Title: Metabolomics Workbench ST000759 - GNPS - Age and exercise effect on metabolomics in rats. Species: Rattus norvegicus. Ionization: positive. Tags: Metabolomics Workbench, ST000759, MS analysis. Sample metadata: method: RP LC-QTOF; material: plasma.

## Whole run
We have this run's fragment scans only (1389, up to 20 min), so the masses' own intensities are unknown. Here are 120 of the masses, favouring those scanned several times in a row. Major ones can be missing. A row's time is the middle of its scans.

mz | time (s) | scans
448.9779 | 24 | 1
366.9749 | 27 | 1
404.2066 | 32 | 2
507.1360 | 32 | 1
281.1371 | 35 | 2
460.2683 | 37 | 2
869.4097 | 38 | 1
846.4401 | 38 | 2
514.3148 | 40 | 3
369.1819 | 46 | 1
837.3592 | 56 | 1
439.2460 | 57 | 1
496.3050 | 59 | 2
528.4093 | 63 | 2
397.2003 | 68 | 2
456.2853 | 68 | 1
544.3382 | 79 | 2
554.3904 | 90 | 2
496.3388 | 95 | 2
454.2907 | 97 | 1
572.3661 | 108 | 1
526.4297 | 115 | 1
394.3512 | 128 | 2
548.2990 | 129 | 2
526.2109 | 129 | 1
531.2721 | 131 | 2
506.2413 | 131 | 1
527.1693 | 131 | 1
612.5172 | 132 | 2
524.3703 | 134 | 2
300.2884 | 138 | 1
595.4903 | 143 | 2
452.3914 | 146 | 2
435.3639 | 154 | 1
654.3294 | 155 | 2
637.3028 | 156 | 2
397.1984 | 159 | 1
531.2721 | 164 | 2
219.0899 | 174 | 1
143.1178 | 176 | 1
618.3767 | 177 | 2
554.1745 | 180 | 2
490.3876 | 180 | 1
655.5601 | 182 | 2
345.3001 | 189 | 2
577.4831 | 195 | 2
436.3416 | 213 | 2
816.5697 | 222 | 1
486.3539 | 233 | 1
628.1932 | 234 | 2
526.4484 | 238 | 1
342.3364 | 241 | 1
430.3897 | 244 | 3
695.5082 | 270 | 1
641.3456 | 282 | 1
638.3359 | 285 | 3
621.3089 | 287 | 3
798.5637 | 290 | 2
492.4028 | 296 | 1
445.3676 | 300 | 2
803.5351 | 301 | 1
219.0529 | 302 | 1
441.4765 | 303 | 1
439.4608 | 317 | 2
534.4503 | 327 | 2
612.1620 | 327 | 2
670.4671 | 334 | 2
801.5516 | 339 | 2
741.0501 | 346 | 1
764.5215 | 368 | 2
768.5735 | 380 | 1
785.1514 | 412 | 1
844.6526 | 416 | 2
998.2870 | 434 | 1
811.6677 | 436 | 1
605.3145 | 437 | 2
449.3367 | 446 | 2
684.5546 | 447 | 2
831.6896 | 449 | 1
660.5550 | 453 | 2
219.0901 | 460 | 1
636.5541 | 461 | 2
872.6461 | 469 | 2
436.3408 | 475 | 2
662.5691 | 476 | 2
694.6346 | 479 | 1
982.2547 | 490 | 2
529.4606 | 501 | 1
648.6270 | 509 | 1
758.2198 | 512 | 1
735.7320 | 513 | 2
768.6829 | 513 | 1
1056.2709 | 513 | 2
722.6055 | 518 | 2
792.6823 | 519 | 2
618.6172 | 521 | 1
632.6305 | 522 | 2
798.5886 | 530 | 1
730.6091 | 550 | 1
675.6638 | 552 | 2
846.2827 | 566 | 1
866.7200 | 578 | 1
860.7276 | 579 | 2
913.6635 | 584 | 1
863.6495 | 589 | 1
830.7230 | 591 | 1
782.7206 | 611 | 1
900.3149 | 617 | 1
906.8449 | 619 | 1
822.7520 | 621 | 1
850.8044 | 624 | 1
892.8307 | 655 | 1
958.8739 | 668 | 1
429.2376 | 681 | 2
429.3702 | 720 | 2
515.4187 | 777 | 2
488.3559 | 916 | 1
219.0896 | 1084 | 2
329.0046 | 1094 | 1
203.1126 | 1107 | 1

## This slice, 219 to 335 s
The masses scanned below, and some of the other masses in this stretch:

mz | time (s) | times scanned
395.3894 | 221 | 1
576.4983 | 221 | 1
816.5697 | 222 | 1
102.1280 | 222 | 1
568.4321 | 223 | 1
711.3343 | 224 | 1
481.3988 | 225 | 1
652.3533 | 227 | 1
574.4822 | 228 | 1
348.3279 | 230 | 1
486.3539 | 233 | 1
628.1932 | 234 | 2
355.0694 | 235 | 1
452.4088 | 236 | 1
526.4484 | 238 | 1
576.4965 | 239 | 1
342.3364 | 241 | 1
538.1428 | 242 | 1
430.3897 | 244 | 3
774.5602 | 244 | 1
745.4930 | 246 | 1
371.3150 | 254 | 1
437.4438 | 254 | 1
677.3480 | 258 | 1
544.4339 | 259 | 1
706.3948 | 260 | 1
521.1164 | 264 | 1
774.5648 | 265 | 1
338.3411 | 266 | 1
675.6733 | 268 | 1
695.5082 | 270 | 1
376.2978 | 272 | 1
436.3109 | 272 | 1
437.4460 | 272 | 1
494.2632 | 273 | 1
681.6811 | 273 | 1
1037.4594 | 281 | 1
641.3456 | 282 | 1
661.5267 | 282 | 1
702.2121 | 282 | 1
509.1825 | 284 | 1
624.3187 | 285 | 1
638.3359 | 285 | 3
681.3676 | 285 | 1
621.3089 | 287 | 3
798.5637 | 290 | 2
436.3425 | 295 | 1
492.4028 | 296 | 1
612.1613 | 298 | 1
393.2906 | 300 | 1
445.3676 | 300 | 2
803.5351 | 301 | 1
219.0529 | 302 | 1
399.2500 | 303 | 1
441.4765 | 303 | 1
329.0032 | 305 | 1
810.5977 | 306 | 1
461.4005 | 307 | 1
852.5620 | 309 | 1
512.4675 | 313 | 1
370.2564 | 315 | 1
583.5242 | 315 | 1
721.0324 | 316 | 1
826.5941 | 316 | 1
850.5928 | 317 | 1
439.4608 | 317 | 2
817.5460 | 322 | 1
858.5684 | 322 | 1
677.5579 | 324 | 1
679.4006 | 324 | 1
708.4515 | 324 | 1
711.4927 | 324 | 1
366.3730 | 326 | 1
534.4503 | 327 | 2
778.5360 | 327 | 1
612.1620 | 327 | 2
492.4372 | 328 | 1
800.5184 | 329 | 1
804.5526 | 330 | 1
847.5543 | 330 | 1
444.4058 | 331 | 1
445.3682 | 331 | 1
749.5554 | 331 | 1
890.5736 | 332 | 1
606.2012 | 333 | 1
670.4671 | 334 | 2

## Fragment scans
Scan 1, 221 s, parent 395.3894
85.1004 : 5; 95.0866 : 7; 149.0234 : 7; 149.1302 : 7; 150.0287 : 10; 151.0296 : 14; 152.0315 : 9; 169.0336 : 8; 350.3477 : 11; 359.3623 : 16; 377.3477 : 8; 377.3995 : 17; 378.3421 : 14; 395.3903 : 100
By mass alone: 95.0866 C7H11+.

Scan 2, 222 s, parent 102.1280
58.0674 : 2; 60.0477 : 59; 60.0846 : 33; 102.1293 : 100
Ion formula probably C6H16N+.

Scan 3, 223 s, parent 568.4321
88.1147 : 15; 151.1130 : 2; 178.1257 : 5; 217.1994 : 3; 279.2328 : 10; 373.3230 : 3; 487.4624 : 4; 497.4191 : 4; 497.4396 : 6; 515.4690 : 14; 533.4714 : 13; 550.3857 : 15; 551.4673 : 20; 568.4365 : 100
By mass alone: 151.1130 C10H15O+.

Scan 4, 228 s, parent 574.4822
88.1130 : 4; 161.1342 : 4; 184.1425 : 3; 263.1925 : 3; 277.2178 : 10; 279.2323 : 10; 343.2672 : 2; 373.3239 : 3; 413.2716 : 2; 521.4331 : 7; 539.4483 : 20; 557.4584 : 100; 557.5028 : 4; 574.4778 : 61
Mass differences fit NH3 to 557.4584, H2O + NH3 to 539.4483.

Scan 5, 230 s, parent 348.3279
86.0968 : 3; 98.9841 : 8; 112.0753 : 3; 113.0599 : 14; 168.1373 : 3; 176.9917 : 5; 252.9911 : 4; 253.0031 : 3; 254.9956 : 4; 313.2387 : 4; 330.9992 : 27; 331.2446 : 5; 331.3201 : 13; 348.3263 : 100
By mass alone: 86.0968 C5H12N+.

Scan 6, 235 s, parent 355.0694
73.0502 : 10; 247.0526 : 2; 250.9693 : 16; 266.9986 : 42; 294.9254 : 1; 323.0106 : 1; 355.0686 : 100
Likely siloxane background ion. Estimated probability 0.95.

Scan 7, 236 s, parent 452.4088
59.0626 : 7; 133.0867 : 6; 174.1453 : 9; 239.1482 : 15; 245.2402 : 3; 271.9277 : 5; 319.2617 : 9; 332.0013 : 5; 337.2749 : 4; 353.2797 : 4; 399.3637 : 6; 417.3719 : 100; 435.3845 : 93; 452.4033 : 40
Ranked ion formulas (unconfirmed): C28H54NO3+ 0.91. Under C28H54NO3+: assigned product ions: 435.3845 C28H51O3+, 417.3719 C28H49O2+, 399.3637 C28H47O+. Mass differences fit NH3 to 435.3845.

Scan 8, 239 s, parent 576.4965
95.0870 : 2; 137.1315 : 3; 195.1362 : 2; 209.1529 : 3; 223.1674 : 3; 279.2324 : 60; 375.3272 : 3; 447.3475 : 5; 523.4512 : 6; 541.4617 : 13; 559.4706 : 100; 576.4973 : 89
Likely formula C36H62O4 ([M+NH4]+, ion C36H66NO4+). Estimated probability 0.98. Likely class: Fatty Acyls.
Peak assignments: 279.2324 C18H31O2+; 447.3475 C28H47O4+; 523.4512 C36H59O2+ (2 H2O + NH3 lost); 541.4617 C36H61O3+ (H2O + NH3 lost); 559.4706 C36H63O4+ (NH3 lost); 576.4973 precursor

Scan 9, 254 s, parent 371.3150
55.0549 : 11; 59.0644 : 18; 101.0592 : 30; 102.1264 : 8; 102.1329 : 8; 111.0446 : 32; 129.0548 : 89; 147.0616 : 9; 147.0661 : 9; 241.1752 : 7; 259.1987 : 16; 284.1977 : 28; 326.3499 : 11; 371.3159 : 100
Ion formula C22H43O4+; adduct and structure open. Estimated probability 0.97.
Peak assignments: 55.0549 C4H7+; 101.0592 C5H9O2+; 111.0446 C6H7O2+; 129.0548 C6H9O3+; 147.0661 C6H11O4+; 371.3159 precursor

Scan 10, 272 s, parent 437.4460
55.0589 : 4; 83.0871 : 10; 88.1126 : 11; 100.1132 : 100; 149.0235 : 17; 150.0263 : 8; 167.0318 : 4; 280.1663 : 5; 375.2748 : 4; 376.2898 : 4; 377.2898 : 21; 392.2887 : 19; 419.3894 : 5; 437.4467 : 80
Likely formula C28H56N2O ([M+H]+, ion C28H57N2O+). Estimated probability 0.95.
Peak assignments: 88.1126 C5H14N+; 100.1132 C6H14N+; 437.4467 precursor

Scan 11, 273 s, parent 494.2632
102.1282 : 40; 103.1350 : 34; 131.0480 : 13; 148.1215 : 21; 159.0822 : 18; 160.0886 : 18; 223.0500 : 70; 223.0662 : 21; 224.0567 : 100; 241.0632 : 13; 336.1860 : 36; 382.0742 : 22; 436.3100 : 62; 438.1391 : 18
By mass alone: 102.1282 C6H16N+.

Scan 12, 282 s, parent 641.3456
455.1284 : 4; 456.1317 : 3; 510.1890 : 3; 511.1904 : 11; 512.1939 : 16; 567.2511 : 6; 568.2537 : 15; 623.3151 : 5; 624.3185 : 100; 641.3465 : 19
Ranked ion formulas (unconfirmed): C26H54N2NaO14+ 0.10.

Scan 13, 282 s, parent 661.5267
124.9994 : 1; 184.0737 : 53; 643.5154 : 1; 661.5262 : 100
Likely formula C36H73N2O6P ([M+H]+, ion C36H74N2O6P+). Estimated probability 0.99. Likely class: Sphingolipids.
Peak assignments: 184.0737 C5H15NO4P+; 661.5262 precursor

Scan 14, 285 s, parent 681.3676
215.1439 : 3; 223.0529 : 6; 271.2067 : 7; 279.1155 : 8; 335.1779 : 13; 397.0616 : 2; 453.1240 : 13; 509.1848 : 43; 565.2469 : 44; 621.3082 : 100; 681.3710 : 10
Formula C38H45FN8O3 ([M+H]+), rings plus double bonds: 20. No structure assigned.
Peak assignments: 223.0529 C10H8FN2O3+; 279.1155 C14H16FN2O3+; 453.1240 C23H14FN8O2+; 509.1848 C27H22FN8O2+; 565.2469 C31H30FN8O2+; 621.3082 C35H38FN8O2+ (C3H8O lost); 681.3710 precursor

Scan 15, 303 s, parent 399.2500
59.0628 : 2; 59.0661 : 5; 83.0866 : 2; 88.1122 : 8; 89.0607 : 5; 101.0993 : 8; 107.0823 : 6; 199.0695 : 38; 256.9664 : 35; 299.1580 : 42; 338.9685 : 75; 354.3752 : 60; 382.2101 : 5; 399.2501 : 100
Ion formula probably C18H40O7P+. The call may need more than this one scan. Some main peaks are unassigned, so the spectrum may be mixed.

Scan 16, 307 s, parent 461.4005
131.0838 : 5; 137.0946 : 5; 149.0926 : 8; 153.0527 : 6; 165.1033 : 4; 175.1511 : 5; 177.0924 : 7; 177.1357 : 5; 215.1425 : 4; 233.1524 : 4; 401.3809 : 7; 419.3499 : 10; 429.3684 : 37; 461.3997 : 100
Mass differences fit C2H4O2 to 401.3809. By mass alone: 149.0926 C5H13N2O3+.

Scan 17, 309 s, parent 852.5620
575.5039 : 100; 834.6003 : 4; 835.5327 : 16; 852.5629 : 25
Likely formula C43H79O13P ([M+NH4]+, ion C43H83NO13P+). Estimated probability 0.97. Likely class: Glycerophospholipids.
Peak assignments: 575.5039 C37H67O4+; 835.5327 C43H80O13P+ (NH3 lost); 852.5629 precursor

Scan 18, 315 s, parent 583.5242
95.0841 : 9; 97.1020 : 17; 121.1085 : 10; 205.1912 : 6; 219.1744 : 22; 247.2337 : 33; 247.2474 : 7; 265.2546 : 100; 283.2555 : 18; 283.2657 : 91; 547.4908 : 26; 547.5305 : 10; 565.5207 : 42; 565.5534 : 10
Ion formula probably C36H71O5+. A better scan would help confirm this.

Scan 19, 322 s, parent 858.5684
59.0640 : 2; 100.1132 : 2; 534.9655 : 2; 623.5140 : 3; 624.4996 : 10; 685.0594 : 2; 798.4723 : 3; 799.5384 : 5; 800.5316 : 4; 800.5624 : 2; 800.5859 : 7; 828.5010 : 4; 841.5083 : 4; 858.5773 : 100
Ion formula probably C50H76N5O7+. This ion alone may not settle the call. Estimated probability 0.63.
Peak assignments: 100.1132 C6H14N+; 799.5384 C48H71N4O6+ (C2H5NO lost); 800.5316 C47H70N5O6+ (C3H6O lost); 800.5624 C49H74N3O6+ (CH2N2O lost); 800.5859 C49H76N4O5+•; 858.5773 precursor

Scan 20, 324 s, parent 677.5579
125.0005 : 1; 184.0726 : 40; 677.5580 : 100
Ion formula C37H78N2O6P+; adduct and structure open.

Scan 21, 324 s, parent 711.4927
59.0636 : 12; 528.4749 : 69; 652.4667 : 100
Ion formula probably C42H67N2O7+. This ion alone may not settle the call.

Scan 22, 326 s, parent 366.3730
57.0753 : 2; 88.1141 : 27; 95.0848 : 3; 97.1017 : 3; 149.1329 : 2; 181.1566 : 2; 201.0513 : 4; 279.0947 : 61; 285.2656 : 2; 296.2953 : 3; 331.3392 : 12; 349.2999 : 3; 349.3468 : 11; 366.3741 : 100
Ion formula probably C24H48NO+.

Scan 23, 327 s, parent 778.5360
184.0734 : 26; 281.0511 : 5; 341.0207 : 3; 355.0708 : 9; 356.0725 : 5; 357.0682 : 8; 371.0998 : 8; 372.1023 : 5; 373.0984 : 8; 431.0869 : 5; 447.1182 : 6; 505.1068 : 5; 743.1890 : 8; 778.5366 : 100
phosphatidylcholine; PC 36:6; C44H76NO8P; [M+H]+.
Peak assignments: 184.0734 C5H15NO4P+; 778.5366 precursor

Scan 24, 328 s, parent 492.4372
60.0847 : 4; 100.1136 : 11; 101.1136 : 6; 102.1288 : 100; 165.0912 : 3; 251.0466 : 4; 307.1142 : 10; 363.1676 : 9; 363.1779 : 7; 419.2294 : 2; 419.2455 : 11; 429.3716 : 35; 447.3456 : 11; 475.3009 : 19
Ion formula probably C31H58NO3+. Estimated probability 0.78.
Peak assignments: 429.3716 C29H49O2+

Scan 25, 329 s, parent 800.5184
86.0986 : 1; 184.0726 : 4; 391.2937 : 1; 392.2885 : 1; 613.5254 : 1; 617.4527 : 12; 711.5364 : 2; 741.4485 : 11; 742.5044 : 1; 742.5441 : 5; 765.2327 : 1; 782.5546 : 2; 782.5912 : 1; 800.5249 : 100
Comes out with scan 23, and the two masses fit one molecule, C44H76NO8P, as [M+H]+ there and [M+Na]+ here. Tentatively the lipid PC 36:6 (C44H76NO8P, [M+Na]+). Estimated probability 0.57.
Peak assignments: 613.5254 C43H67NO+•; 741.4485 C41H67NaO8P+ (C3H9N lost); 800.5249 precursor

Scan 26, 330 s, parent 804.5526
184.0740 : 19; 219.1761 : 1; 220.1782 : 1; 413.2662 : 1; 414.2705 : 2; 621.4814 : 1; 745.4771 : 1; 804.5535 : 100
Lipid PC 38:7 (C46H78NO8P, [M+H]+); chains and positions are not fixed. Estimated probability 0.97.
Peak assignments: 184.0740 C5H15NO4P+; 413.2662 C19H42O7P+; 804.5535 precursor

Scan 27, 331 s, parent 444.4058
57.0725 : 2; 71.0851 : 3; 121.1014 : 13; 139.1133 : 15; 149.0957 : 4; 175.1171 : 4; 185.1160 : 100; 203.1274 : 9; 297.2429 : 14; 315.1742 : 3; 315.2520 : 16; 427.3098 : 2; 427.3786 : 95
Ion formula probably C26H54NO4+. This ion alone may not settle the call.

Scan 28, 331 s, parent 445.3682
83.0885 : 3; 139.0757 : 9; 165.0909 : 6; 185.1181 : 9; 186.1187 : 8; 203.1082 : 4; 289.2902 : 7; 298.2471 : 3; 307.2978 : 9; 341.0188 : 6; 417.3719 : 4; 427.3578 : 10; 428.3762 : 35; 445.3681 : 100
Unknown.

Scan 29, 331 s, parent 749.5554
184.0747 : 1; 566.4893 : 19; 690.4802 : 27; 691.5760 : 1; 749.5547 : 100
Ion formula C41H79N2NaO6P+; adduct and structure open.

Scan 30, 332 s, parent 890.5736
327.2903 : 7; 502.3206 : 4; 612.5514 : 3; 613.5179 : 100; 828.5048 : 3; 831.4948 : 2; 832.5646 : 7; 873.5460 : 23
PI 37:4, C46H81O13P, [M+NH4]+; phosphatidylinositol by its class-specific fragments. Sum composition; the individual chains are not resolved.
Peak assignments: 327.2903 C20H39O3+; 613.5179 C40H69O4+

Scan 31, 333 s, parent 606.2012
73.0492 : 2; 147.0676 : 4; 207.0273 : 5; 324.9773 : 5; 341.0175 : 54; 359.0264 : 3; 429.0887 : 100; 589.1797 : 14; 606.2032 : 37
Likely siloxane background ion. Estimated probability 0.95.

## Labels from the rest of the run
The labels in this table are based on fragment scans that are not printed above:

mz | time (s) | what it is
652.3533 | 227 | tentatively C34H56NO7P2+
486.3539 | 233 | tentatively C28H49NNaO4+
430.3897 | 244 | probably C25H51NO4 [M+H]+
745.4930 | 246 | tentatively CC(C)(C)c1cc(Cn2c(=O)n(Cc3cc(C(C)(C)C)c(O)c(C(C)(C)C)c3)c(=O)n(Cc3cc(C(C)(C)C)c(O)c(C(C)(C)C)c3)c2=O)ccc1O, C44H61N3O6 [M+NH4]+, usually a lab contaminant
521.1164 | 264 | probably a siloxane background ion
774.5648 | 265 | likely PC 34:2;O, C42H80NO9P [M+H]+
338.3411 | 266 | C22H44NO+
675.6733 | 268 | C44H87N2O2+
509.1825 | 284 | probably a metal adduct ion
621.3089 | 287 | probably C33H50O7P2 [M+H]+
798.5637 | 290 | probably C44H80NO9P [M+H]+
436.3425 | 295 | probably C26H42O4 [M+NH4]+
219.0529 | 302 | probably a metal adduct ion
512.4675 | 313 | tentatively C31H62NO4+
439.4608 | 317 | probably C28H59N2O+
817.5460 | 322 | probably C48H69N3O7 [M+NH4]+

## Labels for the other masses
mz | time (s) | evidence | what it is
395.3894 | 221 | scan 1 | no label
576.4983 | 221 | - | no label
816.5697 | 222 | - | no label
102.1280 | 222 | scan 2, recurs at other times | tentatively C6H16N+ (perhaps background, or a peak's tail)
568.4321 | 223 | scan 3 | no label
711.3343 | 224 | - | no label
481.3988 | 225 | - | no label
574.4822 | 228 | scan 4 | no label
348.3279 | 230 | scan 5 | no label
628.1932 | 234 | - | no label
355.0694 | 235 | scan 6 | probably a siloxane background ion
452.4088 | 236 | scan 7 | no label
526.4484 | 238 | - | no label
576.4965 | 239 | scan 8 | probably C36H62O4 [M+NH4]+
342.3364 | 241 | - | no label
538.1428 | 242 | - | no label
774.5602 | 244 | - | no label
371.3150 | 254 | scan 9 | C22H43O4+
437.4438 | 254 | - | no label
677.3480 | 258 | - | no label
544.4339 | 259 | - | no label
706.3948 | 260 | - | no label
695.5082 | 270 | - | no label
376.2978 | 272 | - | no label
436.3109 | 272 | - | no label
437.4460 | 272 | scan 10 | probably C28H56N2O [M+H]+
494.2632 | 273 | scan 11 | no label
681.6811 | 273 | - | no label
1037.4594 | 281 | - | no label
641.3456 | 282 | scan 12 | no label
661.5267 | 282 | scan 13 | probably C36H73N2O6P [M+H]+
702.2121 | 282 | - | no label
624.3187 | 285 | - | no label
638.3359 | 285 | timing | probably [M+NH4]+ of the molecule that gives 621.3089 (C33H50O7P2)
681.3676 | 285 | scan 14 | probably C38H45FN8O3 [M+H]+
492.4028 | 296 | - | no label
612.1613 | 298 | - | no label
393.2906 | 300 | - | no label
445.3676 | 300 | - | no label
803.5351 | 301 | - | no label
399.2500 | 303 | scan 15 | tentatively C18H40O7P+ (the spectrum may be mixed)
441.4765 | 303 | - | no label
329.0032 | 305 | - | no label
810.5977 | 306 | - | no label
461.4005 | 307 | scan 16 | no label
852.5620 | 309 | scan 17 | probably C43H79O13P [M+NH4]+
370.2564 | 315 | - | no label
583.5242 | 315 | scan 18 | tentatively C36H71O5+
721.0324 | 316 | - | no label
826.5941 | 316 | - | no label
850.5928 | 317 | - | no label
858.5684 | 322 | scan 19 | tentatively C50H76N5O7+
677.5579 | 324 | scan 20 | probably C37H78N2O6P+
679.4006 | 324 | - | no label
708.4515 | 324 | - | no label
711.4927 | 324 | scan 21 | tentatively C42H67N2O7+
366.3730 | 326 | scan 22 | tentatively C24H48NO+
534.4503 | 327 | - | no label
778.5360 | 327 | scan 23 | PC 36:6, C44H76NO8P [M+H]+
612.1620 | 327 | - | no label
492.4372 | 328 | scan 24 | tentatively C31H58NO3+
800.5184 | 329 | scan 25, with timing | probably [M+Na]+ of the molecule that gives 778.5360 (PC 36:6)
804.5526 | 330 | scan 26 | PC 38:7, C46H78NO8P [M+H]+
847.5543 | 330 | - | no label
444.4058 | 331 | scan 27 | tentatively C26H54NO4+
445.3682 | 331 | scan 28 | no label
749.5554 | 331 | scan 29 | probably C41H79N2NaO6P+
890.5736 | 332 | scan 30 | PI 37:4, C46H81O13P [M+NH4]+
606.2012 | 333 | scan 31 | probably a siloxane background ion
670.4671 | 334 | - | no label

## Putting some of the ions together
- At 287 s, 2 masses probably come from one molecule, C33H50O7P2: 621.3089 [M+H]+ and 638.3359 [M+NH4]+.
- At 327 s, 2 masses probably come from one molecule, PC 36:6 (C44H76NO8P): 778.5360 [M+H]+ and 800.5184 [M+Na]+.